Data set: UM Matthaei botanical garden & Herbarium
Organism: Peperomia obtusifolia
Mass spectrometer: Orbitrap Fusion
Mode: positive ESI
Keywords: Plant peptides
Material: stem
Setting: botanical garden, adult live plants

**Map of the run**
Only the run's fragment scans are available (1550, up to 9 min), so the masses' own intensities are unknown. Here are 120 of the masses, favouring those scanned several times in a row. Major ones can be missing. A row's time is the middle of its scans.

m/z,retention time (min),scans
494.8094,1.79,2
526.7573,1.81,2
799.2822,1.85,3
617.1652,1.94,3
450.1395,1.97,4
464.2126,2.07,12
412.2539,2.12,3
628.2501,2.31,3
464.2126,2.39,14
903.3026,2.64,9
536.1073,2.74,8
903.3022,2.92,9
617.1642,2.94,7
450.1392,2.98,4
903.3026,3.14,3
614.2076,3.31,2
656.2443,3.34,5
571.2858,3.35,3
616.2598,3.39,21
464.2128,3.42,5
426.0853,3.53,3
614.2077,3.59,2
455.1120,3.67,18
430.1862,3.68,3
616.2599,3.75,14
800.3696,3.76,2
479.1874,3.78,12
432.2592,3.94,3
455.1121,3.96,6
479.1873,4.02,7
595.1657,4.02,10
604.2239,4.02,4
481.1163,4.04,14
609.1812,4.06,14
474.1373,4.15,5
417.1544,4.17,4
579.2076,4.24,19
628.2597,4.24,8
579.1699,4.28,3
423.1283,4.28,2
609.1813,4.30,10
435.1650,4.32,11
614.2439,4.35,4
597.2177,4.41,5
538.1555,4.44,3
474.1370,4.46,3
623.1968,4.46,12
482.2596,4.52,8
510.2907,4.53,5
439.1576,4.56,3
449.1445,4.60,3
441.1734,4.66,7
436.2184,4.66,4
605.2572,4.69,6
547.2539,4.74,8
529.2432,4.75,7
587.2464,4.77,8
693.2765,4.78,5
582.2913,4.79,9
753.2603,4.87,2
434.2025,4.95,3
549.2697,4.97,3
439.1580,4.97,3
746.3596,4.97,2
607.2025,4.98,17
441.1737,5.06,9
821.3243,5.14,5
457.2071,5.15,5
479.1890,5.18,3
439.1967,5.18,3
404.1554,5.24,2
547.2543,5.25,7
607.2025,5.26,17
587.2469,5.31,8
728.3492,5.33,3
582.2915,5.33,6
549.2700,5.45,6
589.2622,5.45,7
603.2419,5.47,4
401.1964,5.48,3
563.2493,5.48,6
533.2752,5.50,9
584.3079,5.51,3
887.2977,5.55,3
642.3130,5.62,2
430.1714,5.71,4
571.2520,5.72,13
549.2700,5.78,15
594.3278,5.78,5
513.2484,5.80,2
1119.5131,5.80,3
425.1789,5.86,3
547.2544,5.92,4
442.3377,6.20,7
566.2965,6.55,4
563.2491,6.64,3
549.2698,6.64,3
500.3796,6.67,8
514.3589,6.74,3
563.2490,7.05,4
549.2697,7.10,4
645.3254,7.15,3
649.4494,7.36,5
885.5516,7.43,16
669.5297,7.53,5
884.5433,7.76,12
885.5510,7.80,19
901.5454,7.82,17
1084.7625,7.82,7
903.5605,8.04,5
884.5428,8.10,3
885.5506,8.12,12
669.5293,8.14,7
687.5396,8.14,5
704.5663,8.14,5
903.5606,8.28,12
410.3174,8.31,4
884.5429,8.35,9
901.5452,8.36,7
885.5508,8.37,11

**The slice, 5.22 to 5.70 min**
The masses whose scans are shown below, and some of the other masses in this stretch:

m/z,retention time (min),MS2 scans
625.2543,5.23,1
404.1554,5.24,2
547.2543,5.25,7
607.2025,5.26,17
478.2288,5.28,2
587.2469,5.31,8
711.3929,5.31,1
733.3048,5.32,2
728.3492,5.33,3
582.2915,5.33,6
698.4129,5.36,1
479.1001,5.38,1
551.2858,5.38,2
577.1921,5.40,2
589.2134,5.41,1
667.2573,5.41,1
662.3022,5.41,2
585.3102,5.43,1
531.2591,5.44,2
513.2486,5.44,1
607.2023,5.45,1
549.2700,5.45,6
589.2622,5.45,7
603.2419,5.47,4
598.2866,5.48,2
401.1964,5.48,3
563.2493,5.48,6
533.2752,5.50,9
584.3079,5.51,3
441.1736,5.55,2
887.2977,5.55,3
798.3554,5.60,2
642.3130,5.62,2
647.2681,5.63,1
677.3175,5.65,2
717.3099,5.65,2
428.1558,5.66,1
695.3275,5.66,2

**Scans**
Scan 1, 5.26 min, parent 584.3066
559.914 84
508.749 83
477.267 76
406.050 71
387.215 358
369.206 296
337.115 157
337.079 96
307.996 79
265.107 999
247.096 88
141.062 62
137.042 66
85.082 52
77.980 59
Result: Best ion formula, uncertain: C29H46NO11+. (p = 0.73).
Peak assignments: 247.096: C14H15O4+ | 265.107: C14H17O5+ | 337.115: C13H21O10+ | 387.215: C23H31O5+ | 477.267: C23H41O10+

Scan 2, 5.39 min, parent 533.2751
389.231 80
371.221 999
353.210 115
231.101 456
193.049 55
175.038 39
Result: Best ion formula, uncertain: C29H41O9+. (p = 0.89).
Peak assignments: 193.049: C10H9O4+ | 231.101: C14H15O3+ | 353.210: C23H29O3+ | 371.221: C23H31O4+ | 389.231: C23H33O5+

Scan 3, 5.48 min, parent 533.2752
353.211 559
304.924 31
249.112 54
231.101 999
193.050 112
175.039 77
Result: Best ion formula, uncertain: C29H41O9+. (p = 0.84).
Peak assignments: 175.039: C10H7O3+ | 193.050: C10H9O4+ | 231.101: C14H15O3+ | 249.112: C14H17O4+ | 353.211: C23H29O3+

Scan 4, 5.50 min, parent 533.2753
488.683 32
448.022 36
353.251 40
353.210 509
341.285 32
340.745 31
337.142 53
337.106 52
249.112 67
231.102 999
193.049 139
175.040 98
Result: Best ion formula, uncertain: C29H41O9+. (p = 0.84).
Peak assignments: 175.040: C10H7O3+ | 193.049: C10H9O4+ | 231.102: C14H15O3+ | 249.112: C14H17O4+ | 353.210: C23H29O3+

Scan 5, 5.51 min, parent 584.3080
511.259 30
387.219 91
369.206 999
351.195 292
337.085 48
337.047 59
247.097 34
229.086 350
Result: Composition C29H46NO11+; not identified further. Another ion of the same compound would help confirm this. Much of the strong signal is not assigned to this ion.

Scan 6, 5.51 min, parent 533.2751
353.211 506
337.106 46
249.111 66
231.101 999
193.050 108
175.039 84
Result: Best ion formula, uncertain: C29H41O9+. (p = 0.84).
Peak assignments: 175.039: C10H7O3+ | 193.050: C10H9O4+ | 231.101: C14H15O3+ | 249.111: C14H17O4+ | 353.211: C23H29O3+

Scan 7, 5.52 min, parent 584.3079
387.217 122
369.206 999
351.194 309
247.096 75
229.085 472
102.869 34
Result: Composition C29H46NO11+; not identified further. Another ion of the same compound would help confirm this. Much of the strong signal is not assigned to this ion.

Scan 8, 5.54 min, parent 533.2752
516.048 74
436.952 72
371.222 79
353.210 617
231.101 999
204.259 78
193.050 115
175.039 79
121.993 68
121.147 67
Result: Best ion formula, uncertain: C29H41O9+. (p = 0.84).
Peak assignments: 175.039: C10H7O3+ | 193.050: C10H9O4+ | 231.101: C14H15O3+ | 353.210: C23H29O3+ | 371.222: C23H31O4+

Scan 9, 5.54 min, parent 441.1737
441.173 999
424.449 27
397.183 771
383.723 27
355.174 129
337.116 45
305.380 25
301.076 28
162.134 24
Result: Best ion formula, uncertain: C19H30NaO10+. (p = 0.51).
Peak assignments: 355.174: C16H28NaO7+ loss of C3H2O3 | 397.183: C18H30NaO8+ loss of CO2 | 441.173: precursor

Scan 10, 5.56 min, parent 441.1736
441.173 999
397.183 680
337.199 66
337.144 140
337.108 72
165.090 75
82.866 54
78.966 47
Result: Ion C19H30NaO10+, likely [M+Na]+ of C19H30O10; structure open. A better scan would help confirm this. (p = 0.91).
Peak assignments: 165.090: C10H13O2+ | 397.183: C18H30NaO8+ loss of CO2 | 441.173: precursor

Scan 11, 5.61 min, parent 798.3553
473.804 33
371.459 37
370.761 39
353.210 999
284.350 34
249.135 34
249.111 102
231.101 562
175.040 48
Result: Best ion formula, uncertain: C36H57NNaO17+. Another ion of the same compound would help confirm this. (p = 0.54).
Peak assignments: 175.040: C10H7O3+ | 231.101: C14H15O3+

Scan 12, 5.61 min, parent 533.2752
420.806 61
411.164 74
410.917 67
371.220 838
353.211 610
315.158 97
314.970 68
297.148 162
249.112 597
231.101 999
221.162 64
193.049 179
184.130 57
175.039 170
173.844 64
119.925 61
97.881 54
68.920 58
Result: Best ion formula, uncertain: C29H41O9+. (p = 0.89).
Peak assignments: 175.039: C10H7O3+ | 193.049: C10H9O4+ | 231.101: C14H15O3+ | 249.112: C14H17O4+ | 297.148: C19H21O3+ | 315.158: C19H23O4+ | 353.211: C23H29O3+ | 371.220: C23H31O4+ | 411.164: C20H27O9+

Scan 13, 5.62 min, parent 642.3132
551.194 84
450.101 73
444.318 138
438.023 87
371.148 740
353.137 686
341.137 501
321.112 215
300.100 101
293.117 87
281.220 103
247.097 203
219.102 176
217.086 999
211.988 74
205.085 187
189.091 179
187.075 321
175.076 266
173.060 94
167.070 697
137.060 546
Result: Ion C31H48NO13+, likely [M+NH4]+ of C31H44O13; structure open. (p = 0.97). Likely class: Lignan glycosides.
Peak assignments: 137.060: C8H9O2+ | 167.070: C9H11O3+ | 173.060: C11H9O2+ | 175.076: C11H11O2+ | 187.075: C12H11O2+ | 189.091: C12H13O2+ | 217.086: C13H13O3+ | 219.102: C13H15O3+ | 247.097: C14H15O4+ | 293.117: C19H17O3+ | 300.100: C17H16O5+• | 321.112: C20H17O4+ | 341.137: C20H21O5+ | 353.137: C21H21O5+

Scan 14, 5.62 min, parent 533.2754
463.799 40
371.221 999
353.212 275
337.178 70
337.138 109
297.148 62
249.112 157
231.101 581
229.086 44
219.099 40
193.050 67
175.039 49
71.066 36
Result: Best ion formula, uncertain: C29H41O9+. (p = 0.89).
Peak assignments: 175.039: C10H7O3+ | 193.050: C10H9O4+ | 229.086: C14H13O3+ | 231.101: C14H15O3+ | 249.112: C14H17O4+ | 297.148: C19H21O3+ | 337.178: C22H25O3+ | 353.212: C23H29O3+ | 371.221: C23H31O4+

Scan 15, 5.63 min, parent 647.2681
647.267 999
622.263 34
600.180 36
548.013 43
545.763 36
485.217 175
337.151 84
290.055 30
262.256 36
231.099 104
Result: Elutes with scan 13, and together they fit one molecule, C31H44O13, as [M+NH4]+ there and [M+Na]+ here. The ion is then C31H44NaO13+.
Peak assignments: 231.099: C12H16NaO3+ | 337.151: C14H25O9+ | 647.267: precursor

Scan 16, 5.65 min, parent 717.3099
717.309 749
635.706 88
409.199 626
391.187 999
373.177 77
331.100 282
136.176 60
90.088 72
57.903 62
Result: Best ion formula, uncertain: C35H50NaO14+. (p = 0.84).
Peak assignments: 331.100: C12H20NaO9+ | 373.177: C23H26NaO3+ | 391.187: C23H28NaO4+ | 409.199: C23H30NaO5+ | 717.309: precursor

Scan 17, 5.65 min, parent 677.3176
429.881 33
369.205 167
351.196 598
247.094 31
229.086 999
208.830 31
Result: Best ion formula, uncertain: C33H50NaO13+. Another ion of the same compound would help confirm this. (p = 0.58).
Peak assignments: 229.086: C14H13O3+ | 351.196: C23H27O3+

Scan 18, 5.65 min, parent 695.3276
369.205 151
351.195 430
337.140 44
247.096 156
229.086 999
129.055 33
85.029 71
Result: Best ion formula, uncertain: C35H51O14+. Another ion of the same compound would help confirm this. (p = 0.82).
Peak assignments: 85.029: C4H5O2+ | 229.086: C14H13O3+ | 247.096: C14H15O4+ | 351.195: C23H27O3+ | 369.205: C23H29O4+

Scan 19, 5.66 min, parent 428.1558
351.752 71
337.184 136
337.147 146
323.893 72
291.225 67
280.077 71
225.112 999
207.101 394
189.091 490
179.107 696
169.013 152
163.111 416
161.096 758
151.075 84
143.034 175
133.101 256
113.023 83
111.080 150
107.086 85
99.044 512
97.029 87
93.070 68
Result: Candidate ion formulas, none certain: C19H26NO10+, score 0.81. The first would be C19H22O10 as [M+NH4]+. If C19H26NO10+: assigned product ions: 225.112 C12H17O4+, 207.101 C12H15O3+, 189.091 C12H13O2+, 179.107 C11H15O2+, 169.013 C7H5O5+, 163.111 C11H15O+, 161.096 C11H13O+, 151.075 C9H11O2+, 143.034 C6H7O4+, 133.101 C10H13+, 113.023 C5H5O3+, 111.080 C7H11O+, 107.086 C8H11+, 99.044 C5H7O2+, 97.029 C5H5O2+, 93.070 C7H9+.

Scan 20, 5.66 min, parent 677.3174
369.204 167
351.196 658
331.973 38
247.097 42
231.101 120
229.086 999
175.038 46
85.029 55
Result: Best ion formula, uncertain: C33H50NaO13+. Another ion of the same compound would help confirm this. (p = 0.60).
Peak assignments: 85.029: C4H5O2+ | 229.086: C14H13O3+ | 231.101: C14H15O3+ | 247.097: C14H15O4+ | 351.196: C23H27O3+ | 369.204: C21H30NaO4+

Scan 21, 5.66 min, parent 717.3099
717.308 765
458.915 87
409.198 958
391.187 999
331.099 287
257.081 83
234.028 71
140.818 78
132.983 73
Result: Best ion formula, uncertain: C35H50NaO14+. (p = 0.84).
Peak assignments: 257.081: C15H13O4+ | 331.099: C12H20NaO9+ | 391.187: C23H28NaO4+ | 409.198: C23H30NaO5+ | 717.308: precursor

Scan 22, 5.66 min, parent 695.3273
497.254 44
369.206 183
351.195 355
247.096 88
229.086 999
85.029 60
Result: Best ion formula, uncertain: C35H51O14+. Another ion of the same compound would help confirm this. (p = 0.82).
Peak assignments: 85.029: C4H5O2+ | 229.086: C14H13O3+ | 247.096: C14H15O4+ | 351.195: C23H27O3+ | 369.206: C23H29O4+ | 497.254: C29H37O7+

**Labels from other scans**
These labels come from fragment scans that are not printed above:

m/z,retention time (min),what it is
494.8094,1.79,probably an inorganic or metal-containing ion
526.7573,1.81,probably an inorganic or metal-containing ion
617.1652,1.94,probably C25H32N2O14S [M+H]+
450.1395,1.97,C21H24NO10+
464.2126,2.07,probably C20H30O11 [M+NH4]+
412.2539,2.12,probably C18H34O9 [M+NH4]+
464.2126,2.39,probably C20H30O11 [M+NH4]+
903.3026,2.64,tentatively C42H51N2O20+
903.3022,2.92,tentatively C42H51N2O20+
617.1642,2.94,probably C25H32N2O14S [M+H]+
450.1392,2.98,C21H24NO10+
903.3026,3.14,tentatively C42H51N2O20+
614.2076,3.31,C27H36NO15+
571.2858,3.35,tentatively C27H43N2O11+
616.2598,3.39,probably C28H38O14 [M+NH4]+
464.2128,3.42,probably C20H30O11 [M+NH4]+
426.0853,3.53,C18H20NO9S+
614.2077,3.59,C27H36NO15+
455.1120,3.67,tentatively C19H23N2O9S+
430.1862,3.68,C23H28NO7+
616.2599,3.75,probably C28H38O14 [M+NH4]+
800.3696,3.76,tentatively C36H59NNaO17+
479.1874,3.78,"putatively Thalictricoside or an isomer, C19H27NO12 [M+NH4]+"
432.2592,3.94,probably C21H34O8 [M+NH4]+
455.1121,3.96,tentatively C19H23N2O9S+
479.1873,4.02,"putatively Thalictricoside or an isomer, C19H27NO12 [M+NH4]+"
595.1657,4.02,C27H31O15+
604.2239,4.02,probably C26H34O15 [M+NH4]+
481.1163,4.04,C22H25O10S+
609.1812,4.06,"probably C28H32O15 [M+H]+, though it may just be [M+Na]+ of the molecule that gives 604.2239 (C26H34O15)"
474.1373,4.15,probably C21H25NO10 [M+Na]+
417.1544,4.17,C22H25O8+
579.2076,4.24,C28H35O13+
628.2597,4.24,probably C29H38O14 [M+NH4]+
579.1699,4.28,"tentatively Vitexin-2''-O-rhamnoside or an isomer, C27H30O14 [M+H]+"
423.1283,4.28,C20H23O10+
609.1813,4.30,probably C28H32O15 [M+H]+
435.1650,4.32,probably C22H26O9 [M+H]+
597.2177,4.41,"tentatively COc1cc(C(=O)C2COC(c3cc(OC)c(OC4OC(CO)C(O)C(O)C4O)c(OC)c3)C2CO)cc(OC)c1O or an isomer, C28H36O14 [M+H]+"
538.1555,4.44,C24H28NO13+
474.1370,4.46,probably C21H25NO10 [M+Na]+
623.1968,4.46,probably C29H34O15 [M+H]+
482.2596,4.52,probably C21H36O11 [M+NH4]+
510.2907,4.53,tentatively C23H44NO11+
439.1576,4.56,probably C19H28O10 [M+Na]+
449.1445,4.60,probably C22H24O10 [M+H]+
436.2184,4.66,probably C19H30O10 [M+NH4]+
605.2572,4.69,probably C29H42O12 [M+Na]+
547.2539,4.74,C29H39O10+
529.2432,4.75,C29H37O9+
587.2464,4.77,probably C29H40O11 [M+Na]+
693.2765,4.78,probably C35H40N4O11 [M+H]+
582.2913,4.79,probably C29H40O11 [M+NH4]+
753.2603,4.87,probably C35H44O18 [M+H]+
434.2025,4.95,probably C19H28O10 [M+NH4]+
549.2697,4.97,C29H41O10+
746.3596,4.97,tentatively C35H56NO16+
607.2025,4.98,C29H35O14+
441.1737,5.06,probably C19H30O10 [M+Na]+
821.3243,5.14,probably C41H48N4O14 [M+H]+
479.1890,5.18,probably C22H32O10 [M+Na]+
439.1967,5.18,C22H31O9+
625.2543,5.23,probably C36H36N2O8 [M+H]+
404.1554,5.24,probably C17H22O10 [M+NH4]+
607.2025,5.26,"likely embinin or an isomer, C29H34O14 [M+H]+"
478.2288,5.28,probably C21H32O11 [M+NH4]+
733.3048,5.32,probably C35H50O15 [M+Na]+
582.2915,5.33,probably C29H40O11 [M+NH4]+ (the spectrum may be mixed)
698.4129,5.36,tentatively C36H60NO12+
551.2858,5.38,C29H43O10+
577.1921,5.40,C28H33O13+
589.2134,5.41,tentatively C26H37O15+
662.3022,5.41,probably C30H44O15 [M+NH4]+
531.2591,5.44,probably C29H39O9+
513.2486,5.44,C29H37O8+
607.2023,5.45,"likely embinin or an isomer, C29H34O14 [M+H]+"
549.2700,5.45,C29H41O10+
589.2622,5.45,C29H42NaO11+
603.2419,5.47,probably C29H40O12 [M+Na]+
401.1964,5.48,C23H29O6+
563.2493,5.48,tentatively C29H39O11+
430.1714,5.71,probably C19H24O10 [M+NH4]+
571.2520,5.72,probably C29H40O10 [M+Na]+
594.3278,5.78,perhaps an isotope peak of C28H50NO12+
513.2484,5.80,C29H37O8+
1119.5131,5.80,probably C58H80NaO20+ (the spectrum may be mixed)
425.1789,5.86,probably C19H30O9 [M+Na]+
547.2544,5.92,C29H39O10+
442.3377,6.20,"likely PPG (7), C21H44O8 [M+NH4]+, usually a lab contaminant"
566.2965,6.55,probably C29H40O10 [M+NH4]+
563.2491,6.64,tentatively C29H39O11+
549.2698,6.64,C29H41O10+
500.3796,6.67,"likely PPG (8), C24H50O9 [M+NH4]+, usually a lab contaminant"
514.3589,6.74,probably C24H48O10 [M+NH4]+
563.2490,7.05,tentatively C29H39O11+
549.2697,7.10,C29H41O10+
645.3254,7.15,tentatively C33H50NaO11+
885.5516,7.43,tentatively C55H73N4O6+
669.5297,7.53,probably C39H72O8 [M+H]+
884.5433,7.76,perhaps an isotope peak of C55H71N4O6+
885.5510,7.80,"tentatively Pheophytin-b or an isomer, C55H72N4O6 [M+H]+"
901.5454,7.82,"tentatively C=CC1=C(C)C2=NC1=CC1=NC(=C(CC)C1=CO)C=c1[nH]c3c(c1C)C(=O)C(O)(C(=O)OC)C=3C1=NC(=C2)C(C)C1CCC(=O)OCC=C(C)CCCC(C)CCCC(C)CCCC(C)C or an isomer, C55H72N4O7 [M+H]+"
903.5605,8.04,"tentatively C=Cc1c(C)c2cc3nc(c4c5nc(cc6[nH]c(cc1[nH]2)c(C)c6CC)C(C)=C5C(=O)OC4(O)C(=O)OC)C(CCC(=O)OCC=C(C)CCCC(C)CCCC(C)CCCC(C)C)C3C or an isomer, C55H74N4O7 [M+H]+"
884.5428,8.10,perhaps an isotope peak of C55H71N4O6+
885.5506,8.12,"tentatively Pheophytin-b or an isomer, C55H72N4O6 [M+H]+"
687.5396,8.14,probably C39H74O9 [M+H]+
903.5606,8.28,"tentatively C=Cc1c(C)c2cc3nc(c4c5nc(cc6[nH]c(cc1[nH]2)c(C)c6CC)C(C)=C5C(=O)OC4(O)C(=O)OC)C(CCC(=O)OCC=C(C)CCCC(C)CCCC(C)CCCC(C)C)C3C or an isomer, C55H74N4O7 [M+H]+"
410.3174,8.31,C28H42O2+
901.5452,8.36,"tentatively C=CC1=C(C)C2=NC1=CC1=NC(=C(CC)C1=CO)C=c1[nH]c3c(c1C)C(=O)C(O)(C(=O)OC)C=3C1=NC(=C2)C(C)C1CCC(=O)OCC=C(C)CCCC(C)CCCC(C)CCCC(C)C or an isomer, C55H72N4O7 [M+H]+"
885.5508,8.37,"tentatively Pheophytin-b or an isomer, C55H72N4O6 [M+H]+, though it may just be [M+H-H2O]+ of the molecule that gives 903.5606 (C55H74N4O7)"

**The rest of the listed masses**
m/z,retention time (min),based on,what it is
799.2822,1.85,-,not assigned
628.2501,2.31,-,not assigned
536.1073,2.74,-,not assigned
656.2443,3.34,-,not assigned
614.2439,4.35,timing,probably [M+NH4]+ of the molecule that gives 597.2177 (C28H36O14)
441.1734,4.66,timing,probably [M+Na]+ of the molecule that gives 436.2184 (C19H30O10)
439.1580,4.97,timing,probably [M+Na]+ of the molecule that gives 434.2025 (C19H28O10)
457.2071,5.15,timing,probably [M+H]+ of the molecule that gives 479.1890 (C22H32O10)
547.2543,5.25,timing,probably [M+H-H2O]+ of the molecule that gives 582.2915 (C29H40O11)
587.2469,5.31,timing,probably [M+Na]+ of the molecule that gives 582.2915 (C29H40O11)
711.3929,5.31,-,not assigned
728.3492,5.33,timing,probably [M+NH4]+ of the molecule that gives 733.3048 (C35H50O15)
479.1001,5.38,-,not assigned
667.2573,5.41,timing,probably [M+Na]+ of the molecule that gives 662.3022 (C30H44O15)
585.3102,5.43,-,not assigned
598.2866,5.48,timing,probably [M+NH4]+ of the molecule that gives 603.2419 (C29H40O12)
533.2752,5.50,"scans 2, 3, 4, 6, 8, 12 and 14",tentatively C29H41O9+
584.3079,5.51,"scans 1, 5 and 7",tentatively C29H46NO11+
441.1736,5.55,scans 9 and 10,probably C19H30O10 [M+Na]+
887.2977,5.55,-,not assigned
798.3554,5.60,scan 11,tentatively C36H57NNaO17+
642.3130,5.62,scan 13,probably C31H44O13 [M+NH4]+
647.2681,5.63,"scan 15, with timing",probably [M+Na]+ of the molecule that gives 642.3130 (C31H44O13)
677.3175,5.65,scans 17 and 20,tentatively C33H50NaO13+
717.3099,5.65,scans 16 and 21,tentatively C35H50NaO14+
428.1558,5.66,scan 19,not assigned
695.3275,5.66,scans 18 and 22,tentatively C35H51O14+
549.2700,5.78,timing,probably [M+H]+ of the molecule that gives 571.2520 (C29H40O10)
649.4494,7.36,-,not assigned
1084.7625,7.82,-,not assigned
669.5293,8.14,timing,probably [M+H-H2O]+ of the molecule that gives 687.5396 (C39H74O9)
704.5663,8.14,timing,probably [M+NH4]+ of the molecule that gives 687.5396 (C39H74O9)
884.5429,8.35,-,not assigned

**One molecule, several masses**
- At 4.41 min, 2 masses probably come from one molecule, tentatively COc1cc(C(=O)C2COC(c3cc(OC)c(OC4OC(CO)C(O)C(O)C4O)c(OC)c3)C2CO)cc(OC)c1O or an isomer (C28H36O14): 597.2177 [M+H]+ and 614.2439 [M+NH4]+.
- At 4.66 min, 2 masses probably come from one molecule, C19H30O10: 436.2184 [M+NH4]+ and 441.1734 [M+Na]+.
- At 4.95 min, 2 masses probably come from one molecule, C19H28O10: 434.2025 [M+NH4]+ and 439.1580 [M+Na]+.
- At 5.18 min, 2 masses probably come from one molecule, C22H32O10: 479.1890 [M+Na]+ and 457.2071 [M+H]+.
- At 5.32 min, 2 masses probably come from one molecule, C35H50O15: 733.3048 [M+Na]+ and 728.3492 [M+NH4]+.
- At 5.33 min, 3 masses probably come from one molecule, C29H40O11: 582.2915 [M+NH4]+, 587.2469 [M+Na]+ and 547.2543 [M+H-H2O]+.
- At 5.41 min, 2 masses probably come from one molecule, C30H44O15: 662.3022 [M+NH4]+ and 667.2573 [M+Na]+.
- At 5.47 min, 2 masses probably come from one molecule, C29H40O12: 603.2419 [M+Na]+ and 598.2866 [M+NH4]+.
- At 5.62 min, 2 masses probably come from one molecule, C31H44O13: 642.3130 [M+NH4]+ and 647.2681 [M+Na]+.
- At 5.72 min, 2 masses probably come from one molecule, C29H40O10: 571.2520 [M+Na]+ and 549.2700 [M+H]+.
- At 8.14 min, 3 masses probably come from one molecule, C39H74O9: 687.5396 [M+H]+, 704.5663 [M+NH4]+ and 669.5293 [M+H-H2O]+.